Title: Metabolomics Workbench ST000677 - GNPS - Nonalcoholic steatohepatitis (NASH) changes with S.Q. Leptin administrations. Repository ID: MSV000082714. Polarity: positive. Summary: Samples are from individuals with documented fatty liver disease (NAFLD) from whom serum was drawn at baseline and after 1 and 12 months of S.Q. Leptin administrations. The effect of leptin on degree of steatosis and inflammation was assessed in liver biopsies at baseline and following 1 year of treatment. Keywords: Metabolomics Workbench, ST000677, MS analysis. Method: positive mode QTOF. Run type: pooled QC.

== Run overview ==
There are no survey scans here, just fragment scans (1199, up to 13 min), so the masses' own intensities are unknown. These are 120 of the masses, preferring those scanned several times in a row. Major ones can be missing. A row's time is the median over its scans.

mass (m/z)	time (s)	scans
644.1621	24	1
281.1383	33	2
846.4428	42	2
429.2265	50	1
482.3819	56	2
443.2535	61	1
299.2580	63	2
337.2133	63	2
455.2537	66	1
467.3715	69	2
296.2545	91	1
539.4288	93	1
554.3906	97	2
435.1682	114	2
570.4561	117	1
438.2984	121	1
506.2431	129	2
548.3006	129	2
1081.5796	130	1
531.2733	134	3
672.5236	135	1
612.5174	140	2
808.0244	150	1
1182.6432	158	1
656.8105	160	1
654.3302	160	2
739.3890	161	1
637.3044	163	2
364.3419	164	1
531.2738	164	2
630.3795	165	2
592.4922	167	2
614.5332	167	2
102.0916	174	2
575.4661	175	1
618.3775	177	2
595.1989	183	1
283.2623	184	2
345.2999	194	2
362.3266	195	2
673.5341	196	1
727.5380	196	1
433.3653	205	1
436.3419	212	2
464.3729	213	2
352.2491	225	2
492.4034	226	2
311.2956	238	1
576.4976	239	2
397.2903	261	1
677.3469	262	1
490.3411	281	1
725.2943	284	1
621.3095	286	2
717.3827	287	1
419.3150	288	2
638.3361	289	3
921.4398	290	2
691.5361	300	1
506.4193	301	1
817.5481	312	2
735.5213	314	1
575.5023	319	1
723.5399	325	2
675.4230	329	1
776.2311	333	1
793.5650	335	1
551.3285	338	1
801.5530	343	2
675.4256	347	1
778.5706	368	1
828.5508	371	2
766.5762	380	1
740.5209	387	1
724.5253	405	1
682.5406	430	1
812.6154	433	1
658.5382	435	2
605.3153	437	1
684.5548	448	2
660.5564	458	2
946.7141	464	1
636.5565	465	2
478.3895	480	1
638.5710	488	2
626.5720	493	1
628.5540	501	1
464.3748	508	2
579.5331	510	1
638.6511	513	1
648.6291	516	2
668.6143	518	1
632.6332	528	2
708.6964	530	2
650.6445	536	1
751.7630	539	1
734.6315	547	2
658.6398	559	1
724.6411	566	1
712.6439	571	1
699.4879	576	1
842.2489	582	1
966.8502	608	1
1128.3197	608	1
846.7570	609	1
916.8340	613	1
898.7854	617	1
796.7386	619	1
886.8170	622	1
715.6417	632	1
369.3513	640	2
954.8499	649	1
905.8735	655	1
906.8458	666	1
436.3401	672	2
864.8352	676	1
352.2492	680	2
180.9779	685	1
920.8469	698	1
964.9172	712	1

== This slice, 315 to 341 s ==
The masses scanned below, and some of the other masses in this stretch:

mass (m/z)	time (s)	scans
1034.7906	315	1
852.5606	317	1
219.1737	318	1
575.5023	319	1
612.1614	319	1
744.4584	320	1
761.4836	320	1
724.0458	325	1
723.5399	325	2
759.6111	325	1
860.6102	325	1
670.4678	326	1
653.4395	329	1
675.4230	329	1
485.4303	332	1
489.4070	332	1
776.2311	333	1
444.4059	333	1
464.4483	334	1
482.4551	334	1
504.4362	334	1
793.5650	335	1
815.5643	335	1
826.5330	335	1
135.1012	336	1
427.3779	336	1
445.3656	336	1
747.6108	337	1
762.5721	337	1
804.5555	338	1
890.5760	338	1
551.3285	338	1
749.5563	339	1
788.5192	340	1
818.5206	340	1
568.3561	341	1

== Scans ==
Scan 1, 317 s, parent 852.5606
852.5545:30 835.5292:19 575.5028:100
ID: C43H83NO13P+; most likely C43H79O13P as [M+NH4]+. No structure assigned. Confidence 0.97. Likely class: Glycerophospholipids.
Fragment ions:
  m/z 575.5028 C37H67O4+
  m/z 835.5292 C43H80O13P+ (NH3 lost)
  m/z 852.5545 C43H83NO13P+ (precursor)

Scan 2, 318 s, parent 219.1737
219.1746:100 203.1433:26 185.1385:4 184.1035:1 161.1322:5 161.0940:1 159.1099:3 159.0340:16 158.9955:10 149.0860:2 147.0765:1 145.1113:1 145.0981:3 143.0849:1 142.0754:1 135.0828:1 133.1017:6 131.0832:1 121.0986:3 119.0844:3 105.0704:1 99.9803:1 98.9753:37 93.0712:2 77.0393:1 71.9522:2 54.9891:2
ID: Fragments with one fitting formula: 161.1322 C12H17+, 133.1017 C10H13+. Formula: undetermined. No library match.

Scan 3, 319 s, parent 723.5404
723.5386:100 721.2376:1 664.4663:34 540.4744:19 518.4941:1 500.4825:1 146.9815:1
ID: C39H77N2NaO6P+; most likely C39H77N2O6P as [M+Na]+. No structure assigned. Confidence 0.97. Likely class: Sphingolipids.
Fragment ions:
  m/z 664.4663 C36H68NNaO6P+ (C3H9N lost)
  m/z 723.5386 C39H77N2NaO6P+ (precursor)

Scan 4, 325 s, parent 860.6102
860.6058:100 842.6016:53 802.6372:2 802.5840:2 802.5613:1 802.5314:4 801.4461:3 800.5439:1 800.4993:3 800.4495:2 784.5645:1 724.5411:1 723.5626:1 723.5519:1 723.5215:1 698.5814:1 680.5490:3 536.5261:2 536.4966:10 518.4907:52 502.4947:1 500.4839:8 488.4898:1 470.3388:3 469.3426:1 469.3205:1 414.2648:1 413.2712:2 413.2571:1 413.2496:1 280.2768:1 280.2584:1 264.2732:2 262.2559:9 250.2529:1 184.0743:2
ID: Tentatively the lipid Hex2Cer 34:2;O2 (C46H85NO13, [M+H]+). Confidence 0.81.
Fragment ions:
  m/z 500.4839 C34H62NO+
  m/z 518.4907 C34H64NO2+
  m/z 680.5490 C40H74NO7+
  m/z 802.5314 C42H76NO13+ (C4H10 lost)
  m/z 842.6016 C46H84NO12+ (H2O lost)
  m/z 860.6058 C46H86NO13+ (precursor)

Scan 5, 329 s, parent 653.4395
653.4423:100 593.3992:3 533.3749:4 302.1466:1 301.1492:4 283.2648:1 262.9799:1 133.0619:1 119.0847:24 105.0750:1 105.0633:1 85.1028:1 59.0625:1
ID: Best ion formula, uncertain: C40H61O7+. Another ion of the same compound would help confirm this. Confidence 0.83.
Fragment ions:
  m/z 119.0847 C9H11+
  m/z 533.3749 C39H49O+
  m/z 653.4423 C40H61O7+ (precursor)

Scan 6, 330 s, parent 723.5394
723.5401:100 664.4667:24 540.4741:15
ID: Tentatively the lipid SM 34:2;O2 (C39H77N2O6P, [M+Na]+). Confidence 0.56.
Fragment ions:
  m/z 664.4667 C36H68NNaO6P+ (C3H9N lost)
  m/z 723.5401 C39H77N2NaO6P+ (precursor)

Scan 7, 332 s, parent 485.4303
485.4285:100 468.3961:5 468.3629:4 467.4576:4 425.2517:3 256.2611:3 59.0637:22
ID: Composition C28H57N2O4+; not identified further. Another ion of the same compound would help confirm this.

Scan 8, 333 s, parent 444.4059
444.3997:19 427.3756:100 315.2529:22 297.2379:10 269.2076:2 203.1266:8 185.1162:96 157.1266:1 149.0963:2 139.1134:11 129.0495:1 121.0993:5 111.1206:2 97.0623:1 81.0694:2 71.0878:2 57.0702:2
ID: C26H54NO4+; most likely C26H50O4 as [M+NH4]+. No structure assigned. Confidence 1.00. Likely class: Fatty Acyls.
Fragment ions:
  m/z 185.1162 C10H17O3+
  m/z 203.1266 C10H19O4+
  m/z 315.2529 C18H35O4+
  m/z 427.3756 C26H51O4+ (NH3 lost)
  m/z 444.3997 C26H54NO4+ (precursor)

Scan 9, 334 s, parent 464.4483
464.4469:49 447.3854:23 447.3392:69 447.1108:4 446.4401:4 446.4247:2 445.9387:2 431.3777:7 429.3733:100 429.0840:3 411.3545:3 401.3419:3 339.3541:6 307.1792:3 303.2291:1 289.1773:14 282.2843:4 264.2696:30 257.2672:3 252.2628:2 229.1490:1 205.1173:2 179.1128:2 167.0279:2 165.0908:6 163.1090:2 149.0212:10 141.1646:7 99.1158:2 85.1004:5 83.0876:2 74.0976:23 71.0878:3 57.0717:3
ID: Formula only (level 4): ion C30H58NO2+; adduct uncertain.
Fragment ions:
  m/z 85.1004 C6H13+
  m/z 141.1646 C10H21+
  m/z 165.0908 C10H13O2+
  m/z 264.2696 C18H34N+
  m/z 464.4469 C30H58NO2+ (precursor)

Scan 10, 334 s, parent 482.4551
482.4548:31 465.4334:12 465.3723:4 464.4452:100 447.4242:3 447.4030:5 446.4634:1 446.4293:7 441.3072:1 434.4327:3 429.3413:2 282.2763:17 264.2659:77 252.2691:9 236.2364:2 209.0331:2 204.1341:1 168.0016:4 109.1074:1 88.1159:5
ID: Fragments are those of a ceramide. Mass fits Cer 18:1;O2/12:0, C30H59NO3, as [M+H]+.
Fragment ions:
  m/z 252.2691 C17H34N+
  m/z 464.4452 C30H58NO2+ (H2O lost)
  m/z 482.4548 C30H60NO3+ (precursor)

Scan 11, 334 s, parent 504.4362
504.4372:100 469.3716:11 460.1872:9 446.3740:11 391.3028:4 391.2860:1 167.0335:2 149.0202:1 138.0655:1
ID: Appears at about the same time as scan 10, and together they fit one molecule, C30H59NO3, as [M+H]+ there and [M+Na]+ here. That would make the ion C30H59NNaO3+.

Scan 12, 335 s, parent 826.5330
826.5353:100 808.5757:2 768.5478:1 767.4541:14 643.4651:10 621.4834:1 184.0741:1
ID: Composition C46H78NNaO8P+; not identified further.

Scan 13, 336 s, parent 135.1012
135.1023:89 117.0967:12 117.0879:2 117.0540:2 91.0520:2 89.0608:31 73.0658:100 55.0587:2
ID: Best ion formula, uncertain: C6H15O3+. The call may need more than this one scan. Confidence 0.78.
Fragment ions:
  m/z 73.0658 C4H9O+ (C2H6O2 lost)
  m/z 135.1023 C6H15O3+ (precursor)
Structure candidates for C6H14O3 [M+H]+, most likely first:
  2-(2-Ethoxyethoxy)ethanol, CCOCCOCCO 57%
  not listed 43%

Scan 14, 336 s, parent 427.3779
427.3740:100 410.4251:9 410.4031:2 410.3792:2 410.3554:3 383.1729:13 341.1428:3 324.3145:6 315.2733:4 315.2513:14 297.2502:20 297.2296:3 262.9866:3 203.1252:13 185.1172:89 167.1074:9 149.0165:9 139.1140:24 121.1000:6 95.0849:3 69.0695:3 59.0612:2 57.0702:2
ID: Elutes with scan 8, and together they fit one molecule, C26H50O4, as [M+NH4]+ there and [M+H]+ here. From this scan alone: Ranked ion formulas (unconfirmed): C26H51O4+, score 0.48. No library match.

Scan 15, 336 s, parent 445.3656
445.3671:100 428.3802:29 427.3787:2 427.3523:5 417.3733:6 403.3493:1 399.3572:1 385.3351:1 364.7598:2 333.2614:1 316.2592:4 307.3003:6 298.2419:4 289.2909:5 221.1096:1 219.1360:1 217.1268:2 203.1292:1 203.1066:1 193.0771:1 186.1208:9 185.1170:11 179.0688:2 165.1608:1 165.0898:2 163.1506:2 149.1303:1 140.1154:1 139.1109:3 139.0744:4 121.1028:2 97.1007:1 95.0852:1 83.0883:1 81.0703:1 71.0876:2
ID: Best ion formula, uncertain: C29H49O3+. The call may need more than this one scan.

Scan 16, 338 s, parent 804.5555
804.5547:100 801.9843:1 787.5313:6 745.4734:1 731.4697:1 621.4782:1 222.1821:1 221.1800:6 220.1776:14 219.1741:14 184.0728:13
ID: Composition C46H79NO8P+; not identified further. Confidence 0.90. Likely class: Glycerophospholipids. Another ion of the same compound would help confirm this.
Fragment ions:
  m/z 184.0728 C5H15NO4P+
  m/z 219.1741 C15H23O+
  m/z 787.5313 C46H76O8P+ (NH3 lost)
  m/z 804.5547 C46H79NO8P+ (precursor)

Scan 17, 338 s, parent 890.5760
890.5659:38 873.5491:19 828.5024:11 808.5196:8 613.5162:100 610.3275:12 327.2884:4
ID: PI 37:4, C46H81O13P, [M+NH4]+; phosphatidylinositol by its class-specific fragments.
Fragment ions:
  m/z 327.2884 C20H39O3+
  m/z 613.5162 C40H69O4+
  m/z 828.5024 C43H75NO12P+
  m/z 873.5491 C46H82O13P+ (NH3 lost)
  m/z 890.5659 C46H85NO13P+ (precursor)

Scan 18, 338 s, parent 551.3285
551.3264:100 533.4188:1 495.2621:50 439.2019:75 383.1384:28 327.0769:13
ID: Tentatively bis(2,4-ditert-butylphenyl) phenyl phosphate, CC(C)(C)c1ccc(OP(=O)(Oc2ccccc2)Oc2ccc(C(C)(C)C)cc2C(C)(C)C)c(C(C)(C)C)c1 (C34H47O4P, [M+H]+). Confidence 0.55. Likely class: Organic phosphoric acids and derivatives.
Fragment ions:
  m/z 327.0769 C18H16O4P+
  m/z 383.1384 C22H24O4P+
  m/z 439.2019 C26H32O4P+
  m/z 495.2621 C30H40O4P+ (C4H8 lost)
  m/z 551.3264 C34H48O4P+ (precursor)
Structure candidates for C34H47O4P [M+H]+, most likely first:
  bis(2,4-ditert-butylphenyl) phenyl phosphate, CC(C)(C)c1ccc(OP(=O)(Oc2ccccc2)Oc2ccc(C(C)(C)C)cc2C(C)(C)C)c(C(C)(C)C)c1 55%
  not listed 45%

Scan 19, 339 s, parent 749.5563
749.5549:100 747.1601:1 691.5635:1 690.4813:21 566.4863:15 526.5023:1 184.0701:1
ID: C41H79N2NaO6P+; most likely C41H79N2O6P as [M+Na]+. No structure assigned. Confidence 0.99. Likely class: Sphingolipids.
Fragment ions:
  m/z 690.4813 C38H70NNaO6P+ (C3H9N lost)
  m/z 749.5549 C41H79N2NaO6P+ (precursor)

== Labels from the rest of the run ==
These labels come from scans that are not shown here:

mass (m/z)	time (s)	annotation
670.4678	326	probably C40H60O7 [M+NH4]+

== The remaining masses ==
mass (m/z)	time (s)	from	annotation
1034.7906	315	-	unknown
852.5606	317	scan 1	probably C43H79O13P [M+NH4]+
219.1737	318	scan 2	unknown
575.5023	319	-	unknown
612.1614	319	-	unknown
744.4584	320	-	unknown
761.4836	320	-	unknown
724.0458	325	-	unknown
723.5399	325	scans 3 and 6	tentatively SM 34:2;O2, C39H77N2O6P [M+Na]+
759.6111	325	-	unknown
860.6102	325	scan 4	tentatively Hex2Cer 34:2;O2, C46H85NO13 [M+H]+
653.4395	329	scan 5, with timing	probably [M+H]+ of the molecule that gives 670.4678 (C40H60O7)
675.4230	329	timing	probably [M+Na]+ of the molecule that gives 670.4678 (C40H60O7)
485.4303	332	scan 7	probably C28H57N2O4+
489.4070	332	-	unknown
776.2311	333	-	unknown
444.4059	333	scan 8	probably C26H50O4 [M+NH4]+
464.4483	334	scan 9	C30H58NO2+
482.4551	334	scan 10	Cer 18:1;O2/12:0, C30H59NO3 [M+H]+
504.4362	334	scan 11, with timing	probably [M+Na]+ of the molecule that gives 482.4551 (Cer 18:1;O2/12:0)
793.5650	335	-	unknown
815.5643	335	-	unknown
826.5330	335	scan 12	probably C46H78NNaO8P+
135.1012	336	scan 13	tentatively C6H15O3+
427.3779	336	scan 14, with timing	probably [M+H]+ of the molecule that gives 444.4059 (C26H50O4)
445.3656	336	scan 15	tentatively C29H49O3+
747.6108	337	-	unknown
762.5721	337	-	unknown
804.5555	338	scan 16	probably C46H79NO8P+
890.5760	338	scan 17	PI 37:4, C46H81O13P [M+NH4]+
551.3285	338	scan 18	tentatively bis(2,4-ditert-butylphenyl) phenyl phosphate, C34H47O4P [M+H]+, usually a lab contaminant
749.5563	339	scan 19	probably C41H79N2O6P [M+Na]+
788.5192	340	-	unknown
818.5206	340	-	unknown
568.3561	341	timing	probably [M+NH4]+ of the molecule that gives 551.3285 (tentatively bis(2,4-ditert-butylphenyl) phenyl phosphate), usually a lab contaminant

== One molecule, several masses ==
- At 326 s, 3 masses probably come from one molecule, C40H60O7: 670.4678 [M+NH4]+, 653.4395 [M+H]+ and 675.4230 [M+Na]+.
- At 333 s, 2 masses probably come from one molecule, C26H50O4: 444.4059 [M+NH4]+ and 427.3779 [M+H]+.
- At 334 s, 2 masses probably come from one molecule, Cer 18:1;O2/12:0 (C30H59NO3): 482.4551 [M+H]+ and 504.4362 [M+Na]+.
- At 338 s, 2 masses probably come from one molecule, tentatively bis(2,4-ditert-butylphenyl) phenyl phosphate (C34H47O4P), usually a lab contaminant: 551.3285 [M+H]+ and 568.3561 [M+NH4]+.